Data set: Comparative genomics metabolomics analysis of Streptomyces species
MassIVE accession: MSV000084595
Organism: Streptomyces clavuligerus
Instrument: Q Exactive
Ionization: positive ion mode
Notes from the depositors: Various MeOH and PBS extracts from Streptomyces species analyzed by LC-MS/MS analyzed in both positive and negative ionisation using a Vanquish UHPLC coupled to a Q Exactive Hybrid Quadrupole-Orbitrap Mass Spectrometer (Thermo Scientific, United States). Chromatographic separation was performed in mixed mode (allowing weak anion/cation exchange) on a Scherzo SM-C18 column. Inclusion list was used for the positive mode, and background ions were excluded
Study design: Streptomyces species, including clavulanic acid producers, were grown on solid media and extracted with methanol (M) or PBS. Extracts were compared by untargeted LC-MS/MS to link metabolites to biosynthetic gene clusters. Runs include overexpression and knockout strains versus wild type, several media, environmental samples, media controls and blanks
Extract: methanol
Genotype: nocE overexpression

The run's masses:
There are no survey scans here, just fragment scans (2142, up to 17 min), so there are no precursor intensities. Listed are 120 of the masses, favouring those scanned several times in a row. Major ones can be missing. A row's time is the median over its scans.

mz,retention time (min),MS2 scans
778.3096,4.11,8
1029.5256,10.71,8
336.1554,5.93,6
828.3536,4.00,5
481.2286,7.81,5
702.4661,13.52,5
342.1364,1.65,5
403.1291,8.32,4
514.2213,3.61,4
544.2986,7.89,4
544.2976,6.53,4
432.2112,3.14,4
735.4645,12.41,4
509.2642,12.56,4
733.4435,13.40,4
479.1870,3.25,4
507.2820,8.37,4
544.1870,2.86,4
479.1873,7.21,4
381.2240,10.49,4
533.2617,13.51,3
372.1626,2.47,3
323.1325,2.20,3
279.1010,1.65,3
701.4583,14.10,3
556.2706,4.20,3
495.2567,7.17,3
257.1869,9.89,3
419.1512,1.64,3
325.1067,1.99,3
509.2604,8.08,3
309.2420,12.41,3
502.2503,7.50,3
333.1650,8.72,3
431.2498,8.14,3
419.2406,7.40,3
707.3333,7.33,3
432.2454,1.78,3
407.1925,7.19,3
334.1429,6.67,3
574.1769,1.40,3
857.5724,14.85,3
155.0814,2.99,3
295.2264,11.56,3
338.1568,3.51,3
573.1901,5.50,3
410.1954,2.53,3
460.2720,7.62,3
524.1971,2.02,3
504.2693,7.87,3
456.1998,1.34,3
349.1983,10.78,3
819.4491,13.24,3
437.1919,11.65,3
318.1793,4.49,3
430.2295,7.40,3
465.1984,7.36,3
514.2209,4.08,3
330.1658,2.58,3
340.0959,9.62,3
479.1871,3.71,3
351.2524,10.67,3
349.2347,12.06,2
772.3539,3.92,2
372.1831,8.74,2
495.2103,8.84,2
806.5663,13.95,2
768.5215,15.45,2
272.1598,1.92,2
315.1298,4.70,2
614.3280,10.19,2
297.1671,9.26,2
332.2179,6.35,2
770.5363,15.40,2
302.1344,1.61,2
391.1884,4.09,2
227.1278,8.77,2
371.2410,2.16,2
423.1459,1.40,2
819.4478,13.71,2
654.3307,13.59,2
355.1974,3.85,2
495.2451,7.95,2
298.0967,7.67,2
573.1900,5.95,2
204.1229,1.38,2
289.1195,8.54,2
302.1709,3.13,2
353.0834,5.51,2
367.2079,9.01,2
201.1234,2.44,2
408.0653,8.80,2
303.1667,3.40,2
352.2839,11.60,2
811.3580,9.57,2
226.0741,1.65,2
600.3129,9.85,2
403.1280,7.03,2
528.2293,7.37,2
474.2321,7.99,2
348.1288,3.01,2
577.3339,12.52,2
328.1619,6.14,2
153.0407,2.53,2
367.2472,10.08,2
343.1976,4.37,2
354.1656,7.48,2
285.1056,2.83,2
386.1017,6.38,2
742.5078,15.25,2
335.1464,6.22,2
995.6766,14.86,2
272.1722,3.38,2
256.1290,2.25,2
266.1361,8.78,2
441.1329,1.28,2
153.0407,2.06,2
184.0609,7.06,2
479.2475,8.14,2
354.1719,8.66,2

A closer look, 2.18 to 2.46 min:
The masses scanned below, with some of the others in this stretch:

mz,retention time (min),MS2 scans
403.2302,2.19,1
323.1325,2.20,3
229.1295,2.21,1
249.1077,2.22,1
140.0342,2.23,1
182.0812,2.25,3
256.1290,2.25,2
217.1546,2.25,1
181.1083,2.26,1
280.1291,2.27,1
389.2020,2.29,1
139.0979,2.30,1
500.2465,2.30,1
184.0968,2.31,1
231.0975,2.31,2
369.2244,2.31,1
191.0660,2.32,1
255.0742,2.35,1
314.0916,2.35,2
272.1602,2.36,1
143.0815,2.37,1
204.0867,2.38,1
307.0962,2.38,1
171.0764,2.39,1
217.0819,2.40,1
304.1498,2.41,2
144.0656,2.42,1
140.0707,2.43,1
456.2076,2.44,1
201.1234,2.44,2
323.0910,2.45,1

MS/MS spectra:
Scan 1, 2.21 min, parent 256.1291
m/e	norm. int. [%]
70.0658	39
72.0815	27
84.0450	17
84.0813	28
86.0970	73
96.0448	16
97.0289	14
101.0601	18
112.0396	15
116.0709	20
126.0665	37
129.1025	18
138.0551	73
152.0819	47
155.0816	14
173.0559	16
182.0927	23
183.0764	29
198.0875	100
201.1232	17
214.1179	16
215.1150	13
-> Best ion formula, uncertain: C11H18N3O4+. Estimated probability 0.89. Class: Carboxylic acids and derivatives. This scan alone may not settle the call.

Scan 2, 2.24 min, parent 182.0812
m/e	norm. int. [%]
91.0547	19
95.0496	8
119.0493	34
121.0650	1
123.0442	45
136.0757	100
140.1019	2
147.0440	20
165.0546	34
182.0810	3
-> Ion formula C9H12NO3+; adduct and structure open. Estimated probability 1.00. Class: Carboxylic acids and derivatives.

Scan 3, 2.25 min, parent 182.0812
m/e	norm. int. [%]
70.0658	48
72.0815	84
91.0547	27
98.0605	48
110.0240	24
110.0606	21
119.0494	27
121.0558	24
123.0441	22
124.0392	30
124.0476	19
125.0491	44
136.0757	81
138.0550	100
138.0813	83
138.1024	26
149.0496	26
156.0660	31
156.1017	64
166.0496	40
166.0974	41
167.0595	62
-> Likely formula C9H11NO3 ([M+H]+, ion C9H12NO3+). Estimated probability 0.94.

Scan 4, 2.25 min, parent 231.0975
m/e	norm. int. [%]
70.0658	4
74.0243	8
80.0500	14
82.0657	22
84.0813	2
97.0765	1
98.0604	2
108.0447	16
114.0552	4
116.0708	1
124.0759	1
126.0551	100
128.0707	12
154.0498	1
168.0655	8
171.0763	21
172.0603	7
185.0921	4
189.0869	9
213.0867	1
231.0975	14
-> Likely formula C9H14N2O5 ([M+H]+, ion C9H15N2O5+). Estimated probability 0.86. Class: Carboxylic acids and derivatives.

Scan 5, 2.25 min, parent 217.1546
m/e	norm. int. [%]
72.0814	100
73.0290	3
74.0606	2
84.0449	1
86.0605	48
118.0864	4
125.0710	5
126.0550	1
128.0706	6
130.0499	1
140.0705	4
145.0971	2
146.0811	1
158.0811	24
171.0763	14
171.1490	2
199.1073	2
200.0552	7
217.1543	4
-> Likely formula C10H20N2O3 ([M+H]+, ion C10H21N2O3+). Estimated probability 0.96. Class: Carboxylic acids and derivatives.

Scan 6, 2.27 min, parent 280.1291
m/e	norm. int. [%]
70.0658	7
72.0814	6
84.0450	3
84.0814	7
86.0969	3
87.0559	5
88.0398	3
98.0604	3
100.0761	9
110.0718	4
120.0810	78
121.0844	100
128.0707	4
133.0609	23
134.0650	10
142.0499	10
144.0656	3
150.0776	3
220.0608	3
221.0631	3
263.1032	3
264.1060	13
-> [M+H]+ of C13H17N3O4; a weak lead is Phe-Asn, NC(=O)CC(NC(=O)C(N)Cc1ccccc1)C(=O)O or something close to it. Estimated probability 0.51. Class: Carboxylic acids and derivatives.
Ranked candidates for C13H17N3O4 [M+H]+:
- 0.41 Phe-Asn, NC(=O)CC(NC(=O)C(N)Cc1ccccc1)C(=O)O
- 0.59 none of these

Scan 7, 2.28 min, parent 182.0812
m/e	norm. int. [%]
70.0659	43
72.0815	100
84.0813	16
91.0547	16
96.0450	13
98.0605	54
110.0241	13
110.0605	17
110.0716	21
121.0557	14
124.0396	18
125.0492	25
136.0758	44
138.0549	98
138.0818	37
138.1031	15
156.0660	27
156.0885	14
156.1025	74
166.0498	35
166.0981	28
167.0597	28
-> Precursor loses CH2O2 to 136.0758. Likely formula C9H11NO3 ([M+H]+, ion C9H12NO3+). Estimated probability 0.94.

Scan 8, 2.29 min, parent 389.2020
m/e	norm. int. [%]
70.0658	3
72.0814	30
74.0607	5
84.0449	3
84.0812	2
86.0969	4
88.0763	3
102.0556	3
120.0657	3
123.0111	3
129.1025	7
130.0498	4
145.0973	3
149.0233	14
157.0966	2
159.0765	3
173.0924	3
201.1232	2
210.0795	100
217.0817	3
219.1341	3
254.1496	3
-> By mass alone: 129.1025 C6H13N2O+, 72.0814 C4H10N+.

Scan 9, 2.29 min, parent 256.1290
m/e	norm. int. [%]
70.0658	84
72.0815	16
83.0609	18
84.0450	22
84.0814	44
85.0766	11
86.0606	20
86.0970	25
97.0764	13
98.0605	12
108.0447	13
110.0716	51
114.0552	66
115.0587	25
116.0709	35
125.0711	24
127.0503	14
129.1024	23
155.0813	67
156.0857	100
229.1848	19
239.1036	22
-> Precursor loses NH3 to 239.1036, C6H10O4 to 110.0716. Best ion formula, uncertain: C11H18N3O4+. Estimated probability 0.63.

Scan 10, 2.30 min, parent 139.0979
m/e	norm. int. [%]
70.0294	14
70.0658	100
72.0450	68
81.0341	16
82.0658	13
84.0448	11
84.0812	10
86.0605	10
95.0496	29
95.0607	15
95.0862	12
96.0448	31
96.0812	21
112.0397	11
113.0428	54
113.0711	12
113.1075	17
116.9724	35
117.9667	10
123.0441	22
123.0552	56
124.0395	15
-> Ion formula C6H11N4+; adduct and structure open. This scan alone may not settle the call. Much of the strong signal is not assigned to this ion.

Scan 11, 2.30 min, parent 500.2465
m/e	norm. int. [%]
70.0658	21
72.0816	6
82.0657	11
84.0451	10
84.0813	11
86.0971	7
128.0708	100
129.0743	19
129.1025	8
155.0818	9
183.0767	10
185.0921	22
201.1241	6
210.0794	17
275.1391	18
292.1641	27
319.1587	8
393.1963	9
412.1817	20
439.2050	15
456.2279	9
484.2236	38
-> By mass alone: 155.0818 C7H11N2O2+, 128.0708 C6H10NO2+, 84.0813 C5H10N+, 84.0451 C4H6NO+, 82.0657 C5H8N+.

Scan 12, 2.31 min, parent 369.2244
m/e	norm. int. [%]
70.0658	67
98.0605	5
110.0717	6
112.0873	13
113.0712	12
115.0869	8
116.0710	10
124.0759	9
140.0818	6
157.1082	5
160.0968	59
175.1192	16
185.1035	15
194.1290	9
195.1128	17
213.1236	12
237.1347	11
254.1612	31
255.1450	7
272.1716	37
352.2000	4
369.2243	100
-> Likely formula C16H28N6O4 ([M+H]+, ion C16H29N6O4+). Estimated probability 0.96. Class: Polypeptides.

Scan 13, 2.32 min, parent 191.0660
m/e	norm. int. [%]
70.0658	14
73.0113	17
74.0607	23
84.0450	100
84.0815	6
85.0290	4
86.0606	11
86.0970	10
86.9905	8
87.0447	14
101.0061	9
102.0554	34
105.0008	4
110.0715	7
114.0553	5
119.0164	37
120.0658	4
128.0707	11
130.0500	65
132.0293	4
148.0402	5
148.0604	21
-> Likely formula C6H10N2O5 ([M+H]+, ion C6H11N2O5+). Estimated probability 0.98. Class: Carboxylic acids and derivatives.
Ranked candidates for C6H10N2O5 [M+H]+:
- 0.43 N-carbamyl-glutamine, NC(=O)NC(CCC(=O)O)C(=O)O
- 0.04 2-amino-5-carbamoyloxy-5-oxopentanoic acid, NC(=O)OC(=O)CCC(N)C(=O)O
- 0.53 none of these

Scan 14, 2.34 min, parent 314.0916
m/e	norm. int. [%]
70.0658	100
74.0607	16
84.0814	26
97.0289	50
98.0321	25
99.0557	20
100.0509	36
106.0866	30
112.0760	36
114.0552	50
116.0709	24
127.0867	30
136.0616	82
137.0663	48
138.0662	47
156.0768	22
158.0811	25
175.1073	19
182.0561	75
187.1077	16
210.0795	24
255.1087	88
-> [M+H]+ of C11H15N5O4S; best candidate, uncertain: 5'-Deoxy-5'-(methylsulfinyl)adenosine, C[S+]([O-])CC1OC(n2cnc3c(N)ncnc32)C(O)C1O. Estimated probability 0.66. Class: 5'-deoxyribonucleosides. This scan alone may not settle the call.
Ranked candidates for C11H15N5O4S [M+H]+:
- 0.66 5'-Deoxy-5'-(methylsulfinyl)adenosine, C[S+]([O-])CC1OC(n2cnc3c(N)ncnc32)C(O)C1O
- 0.34 none of these

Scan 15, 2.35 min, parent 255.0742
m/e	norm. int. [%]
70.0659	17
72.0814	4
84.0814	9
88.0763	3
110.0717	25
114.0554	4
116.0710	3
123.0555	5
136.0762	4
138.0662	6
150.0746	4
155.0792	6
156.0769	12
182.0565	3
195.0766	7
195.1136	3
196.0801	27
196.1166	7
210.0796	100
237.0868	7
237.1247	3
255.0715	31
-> By mass alone: 156.0769 C6H10N3O2+, 138.0662 C6H8N3O+, 123.0555 C6H7N2O+, 110.0717 C5H8N3+, 84.0814 C5H10N+. Possible markers: 110.0717 (histidine immonium).

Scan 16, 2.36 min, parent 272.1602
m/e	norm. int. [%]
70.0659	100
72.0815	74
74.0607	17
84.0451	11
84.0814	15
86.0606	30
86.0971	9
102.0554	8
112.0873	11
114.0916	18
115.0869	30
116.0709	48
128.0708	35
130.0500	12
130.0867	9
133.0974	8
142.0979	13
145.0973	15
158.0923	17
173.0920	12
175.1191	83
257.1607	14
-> Best ion formula, uncertain: C12H22N3O4+. This spectrum alone may not be enough to confirm it. Estimated probability 0.73.

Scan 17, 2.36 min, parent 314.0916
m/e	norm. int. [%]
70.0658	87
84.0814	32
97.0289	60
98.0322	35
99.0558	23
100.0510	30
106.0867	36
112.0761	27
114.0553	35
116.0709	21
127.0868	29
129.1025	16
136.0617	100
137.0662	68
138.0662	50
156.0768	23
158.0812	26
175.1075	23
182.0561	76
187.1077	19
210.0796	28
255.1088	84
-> [M+H]+ of C11H15N5O4S; best candidate, uncertain: 5'-Deoxy-5'-(methylsulfinyl)adenosine, C[S+]([O-])CC1OC(n2cnc3c(N)ncnc32)C(O)C1O. Estimated probability 0.65. Class: 5'-deoxyribonucleosides. This scan alone may not settle the call.
Ranked candidates for C11H15N5O4S [M+H]+:
- 0.65 5'-Deoxy-5'-(methylsulfinyl)adenosine, C[S+]([O-])CC1OC(n2cnc3c(N)ncnc32)C(O)C1O
- 0.35 none of these

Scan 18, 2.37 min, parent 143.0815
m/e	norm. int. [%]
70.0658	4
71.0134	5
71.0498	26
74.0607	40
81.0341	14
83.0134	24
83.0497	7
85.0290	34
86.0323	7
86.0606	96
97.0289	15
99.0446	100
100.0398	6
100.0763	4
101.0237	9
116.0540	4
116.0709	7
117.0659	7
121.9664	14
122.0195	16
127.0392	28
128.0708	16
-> Ion formula C6H11N2O2+; adduct and structure open. Estimated probability 0.97.

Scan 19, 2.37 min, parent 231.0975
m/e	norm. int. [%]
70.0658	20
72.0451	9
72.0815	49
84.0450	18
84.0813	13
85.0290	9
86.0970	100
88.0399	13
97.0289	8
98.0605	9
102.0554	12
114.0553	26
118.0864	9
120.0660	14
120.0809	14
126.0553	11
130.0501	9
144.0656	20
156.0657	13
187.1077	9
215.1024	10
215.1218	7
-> Precursor loses C2H5NO2 to 156.0657, C5H7NO3 to 102.0554. Likely formula C9H14N2O5 ([M+H]+, ion C9H15N2O5+). Estimated probability 0.84.

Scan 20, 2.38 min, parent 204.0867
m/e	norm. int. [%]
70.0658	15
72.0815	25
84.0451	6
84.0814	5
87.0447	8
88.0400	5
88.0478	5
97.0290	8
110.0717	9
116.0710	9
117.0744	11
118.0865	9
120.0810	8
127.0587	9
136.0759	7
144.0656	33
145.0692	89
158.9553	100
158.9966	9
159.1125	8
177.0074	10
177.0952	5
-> Precursor loses C2H4O2 to 144.0656. Likely formula C8H13NO5 ([M+H]+, ion C8H14NO5+). Much of the strong signal is not assigned to this ion.

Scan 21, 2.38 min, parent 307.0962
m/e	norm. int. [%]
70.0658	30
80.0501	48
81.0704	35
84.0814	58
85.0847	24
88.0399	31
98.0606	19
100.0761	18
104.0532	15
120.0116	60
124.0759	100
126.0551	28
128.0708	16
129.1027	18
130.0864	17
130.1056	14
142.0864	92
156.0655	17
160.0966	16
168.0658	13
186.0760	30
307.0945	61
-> By mass alone: 142.0864 C7H12NO2+, 124.0759 C7H10NO+, 84.0814 C5H10N+, 81.0704 C6H9+, 80.0501 C5H6N+. Possible markers: 84.0814 (lysine or pipecolate immonium). Ranked ion formulas (unconfirmed): C11H19N2O6S+, score 0.12.

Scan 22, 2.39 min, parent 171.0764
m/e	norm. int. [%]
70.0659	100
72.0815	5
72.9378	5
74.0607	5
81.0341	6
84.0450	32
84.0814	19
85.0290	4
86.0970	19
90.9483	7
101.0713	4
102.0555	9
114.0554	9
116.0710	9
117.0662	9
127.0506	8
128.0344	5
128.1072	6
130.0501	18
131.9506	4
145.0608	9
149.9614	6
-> Ion formula C7H11N2O3+; adduct and structure open. Estimated probability 0.99.

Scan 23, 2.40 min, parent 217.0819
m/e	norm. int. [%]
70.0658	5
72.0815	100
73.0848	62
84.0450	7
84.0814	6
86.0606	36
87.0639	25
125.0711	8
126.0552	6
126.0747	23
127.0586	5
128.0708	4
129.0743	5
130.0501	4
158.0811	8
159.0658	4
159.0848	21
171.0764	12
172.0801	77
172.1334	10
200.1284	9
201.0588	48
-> Precursor loses CH2O2 to 171.0764. Ion formula C8H13N2O5+; adduct and structure open. This scan alone may not settle the call. Much of the strong signal is not assigned to this ion.

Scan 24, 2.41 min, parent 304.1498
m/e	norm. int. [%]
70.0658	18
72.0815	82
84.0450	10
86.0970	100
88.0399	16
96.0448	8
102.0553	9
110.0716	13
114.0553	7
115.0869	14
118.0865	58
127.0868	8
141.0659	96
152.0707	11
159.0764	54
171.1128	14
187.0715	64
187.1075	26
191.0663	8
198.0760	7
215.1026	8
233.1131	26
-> Likely formula C12H21N3O6 ([M+H]+, ion C12H22N3O6+). Estimated probability 0.94.
Ranked candidates for C12H21N3O6 [M+H]+:
- 0.10 Val-Ala-Asp, CC(NC(=O)C(N)C(C)C)C(=O)NC(CC(=O)O)C(=O)O
- 0.04 Gly-Ile-Asp, CCC(C)C(NC(=O)CN)C(=O)NC(CC(=O)O)C(=O)O
- 0.86 none of these

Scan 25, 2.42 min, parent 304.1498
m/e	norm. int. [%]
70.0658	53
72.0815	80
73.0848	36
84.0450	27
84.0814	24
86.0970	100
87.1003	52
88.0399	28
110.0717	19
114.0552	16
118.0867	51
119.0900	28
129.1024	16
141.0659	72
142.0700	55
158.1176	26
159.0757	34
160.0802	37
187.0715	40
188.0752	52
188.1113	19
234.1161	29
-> Likely formula C12H21N3O6 ([M+H]+, ion C12H22N3O6+). Estimated probability 0.98.

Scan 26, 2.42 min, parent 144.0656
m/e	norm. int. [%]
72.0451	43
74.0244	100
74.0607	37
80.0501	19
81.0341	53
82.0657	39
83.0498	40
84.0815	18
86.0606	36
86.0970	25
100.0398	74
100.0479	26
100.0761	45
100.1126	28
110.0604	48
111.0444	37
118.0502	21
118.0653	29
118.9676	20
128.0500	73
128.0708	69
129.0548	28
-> Ion formula C6H10NO3+; adduct and structure open. Estimated probability 0.96.

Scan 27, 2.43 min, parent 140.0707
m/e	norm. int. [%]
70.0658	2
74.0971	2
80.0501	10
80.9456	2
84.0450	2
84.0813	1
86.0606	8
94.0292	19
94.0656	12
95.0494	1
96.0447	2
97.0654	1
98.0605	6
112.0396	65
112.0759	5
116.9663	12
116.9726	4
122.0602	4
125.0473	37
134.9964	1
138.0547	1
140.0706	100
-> Likely formula C7H9NO2 ([M+H]+, ion C7H10NO2+). Estimated probability 0.74.

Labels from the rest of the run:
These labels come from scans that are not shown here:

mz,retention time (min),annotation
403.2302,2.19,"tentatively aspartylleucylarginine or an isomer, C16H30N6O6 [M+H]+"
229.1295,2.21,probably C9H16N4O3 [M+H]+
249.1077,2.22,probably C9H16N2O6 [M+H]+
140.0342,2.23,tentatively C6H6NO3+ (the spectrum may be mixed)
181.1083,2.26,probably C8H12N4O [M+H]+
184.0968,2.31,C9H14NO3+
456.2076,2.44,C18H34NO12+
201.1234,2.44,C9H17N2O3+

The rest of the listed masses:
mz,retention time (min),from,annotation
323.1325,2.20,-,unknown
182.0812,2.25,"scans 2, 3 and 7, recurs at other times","probably C9H11NO3 [M+H]+ (perhaps background, or a peak's tail)"
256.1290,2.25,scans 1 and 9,tentatively C11H18N3O4+
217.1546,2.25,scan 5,probably C10H20N2O3 [M+H]+
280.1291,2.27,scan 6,"tentatively Phe-Asn or an isomer, C13H17N3O4 [M+H]+"
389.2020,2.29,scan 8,unknown
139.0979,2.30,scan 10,probably C6H11N4+ (the spectrum may be mixed)
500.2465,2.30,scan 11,unknown
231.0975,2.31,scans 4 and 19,probably C9H14N2O5 [M+H]+
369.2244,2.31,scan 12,probably C16H28N6O4 [M+H]+
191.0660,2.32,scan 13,probably C6H10N2O5 [M+H]+
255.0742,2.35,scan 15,unknown
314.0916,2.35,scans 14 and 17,"tentatively 5'-Deoxy-5'-(methylsulfinyl)adenosine, C11H15N5O4S [M+H]+"
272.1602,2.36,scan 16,tentatively C12H22N3O4+
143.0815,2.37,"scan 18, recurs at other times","C6H11N2O2+ (perhaps background, or a peak's tail)"
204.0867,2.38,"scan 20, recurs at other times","probably C8H13NO5 [M+H]+ (the spectrum may be mixed) (perhaps background, or a peak's tail)"
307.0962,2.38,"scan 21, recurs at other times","unknown (perhaps background, or a peak's tail)"
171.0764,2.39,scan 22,C7H11N2O3+
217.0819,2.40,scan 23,probably C8H13N2O5+ (the spectrum may be mixed)
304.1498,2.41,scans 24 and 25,probably C12H21N3O6 [M+H]+
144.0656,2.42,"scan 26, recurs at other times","C6H10NO3+ (perhaps background, or a peak's tail)"
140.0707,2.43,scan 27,probably C7H9NO2 [M+H]+
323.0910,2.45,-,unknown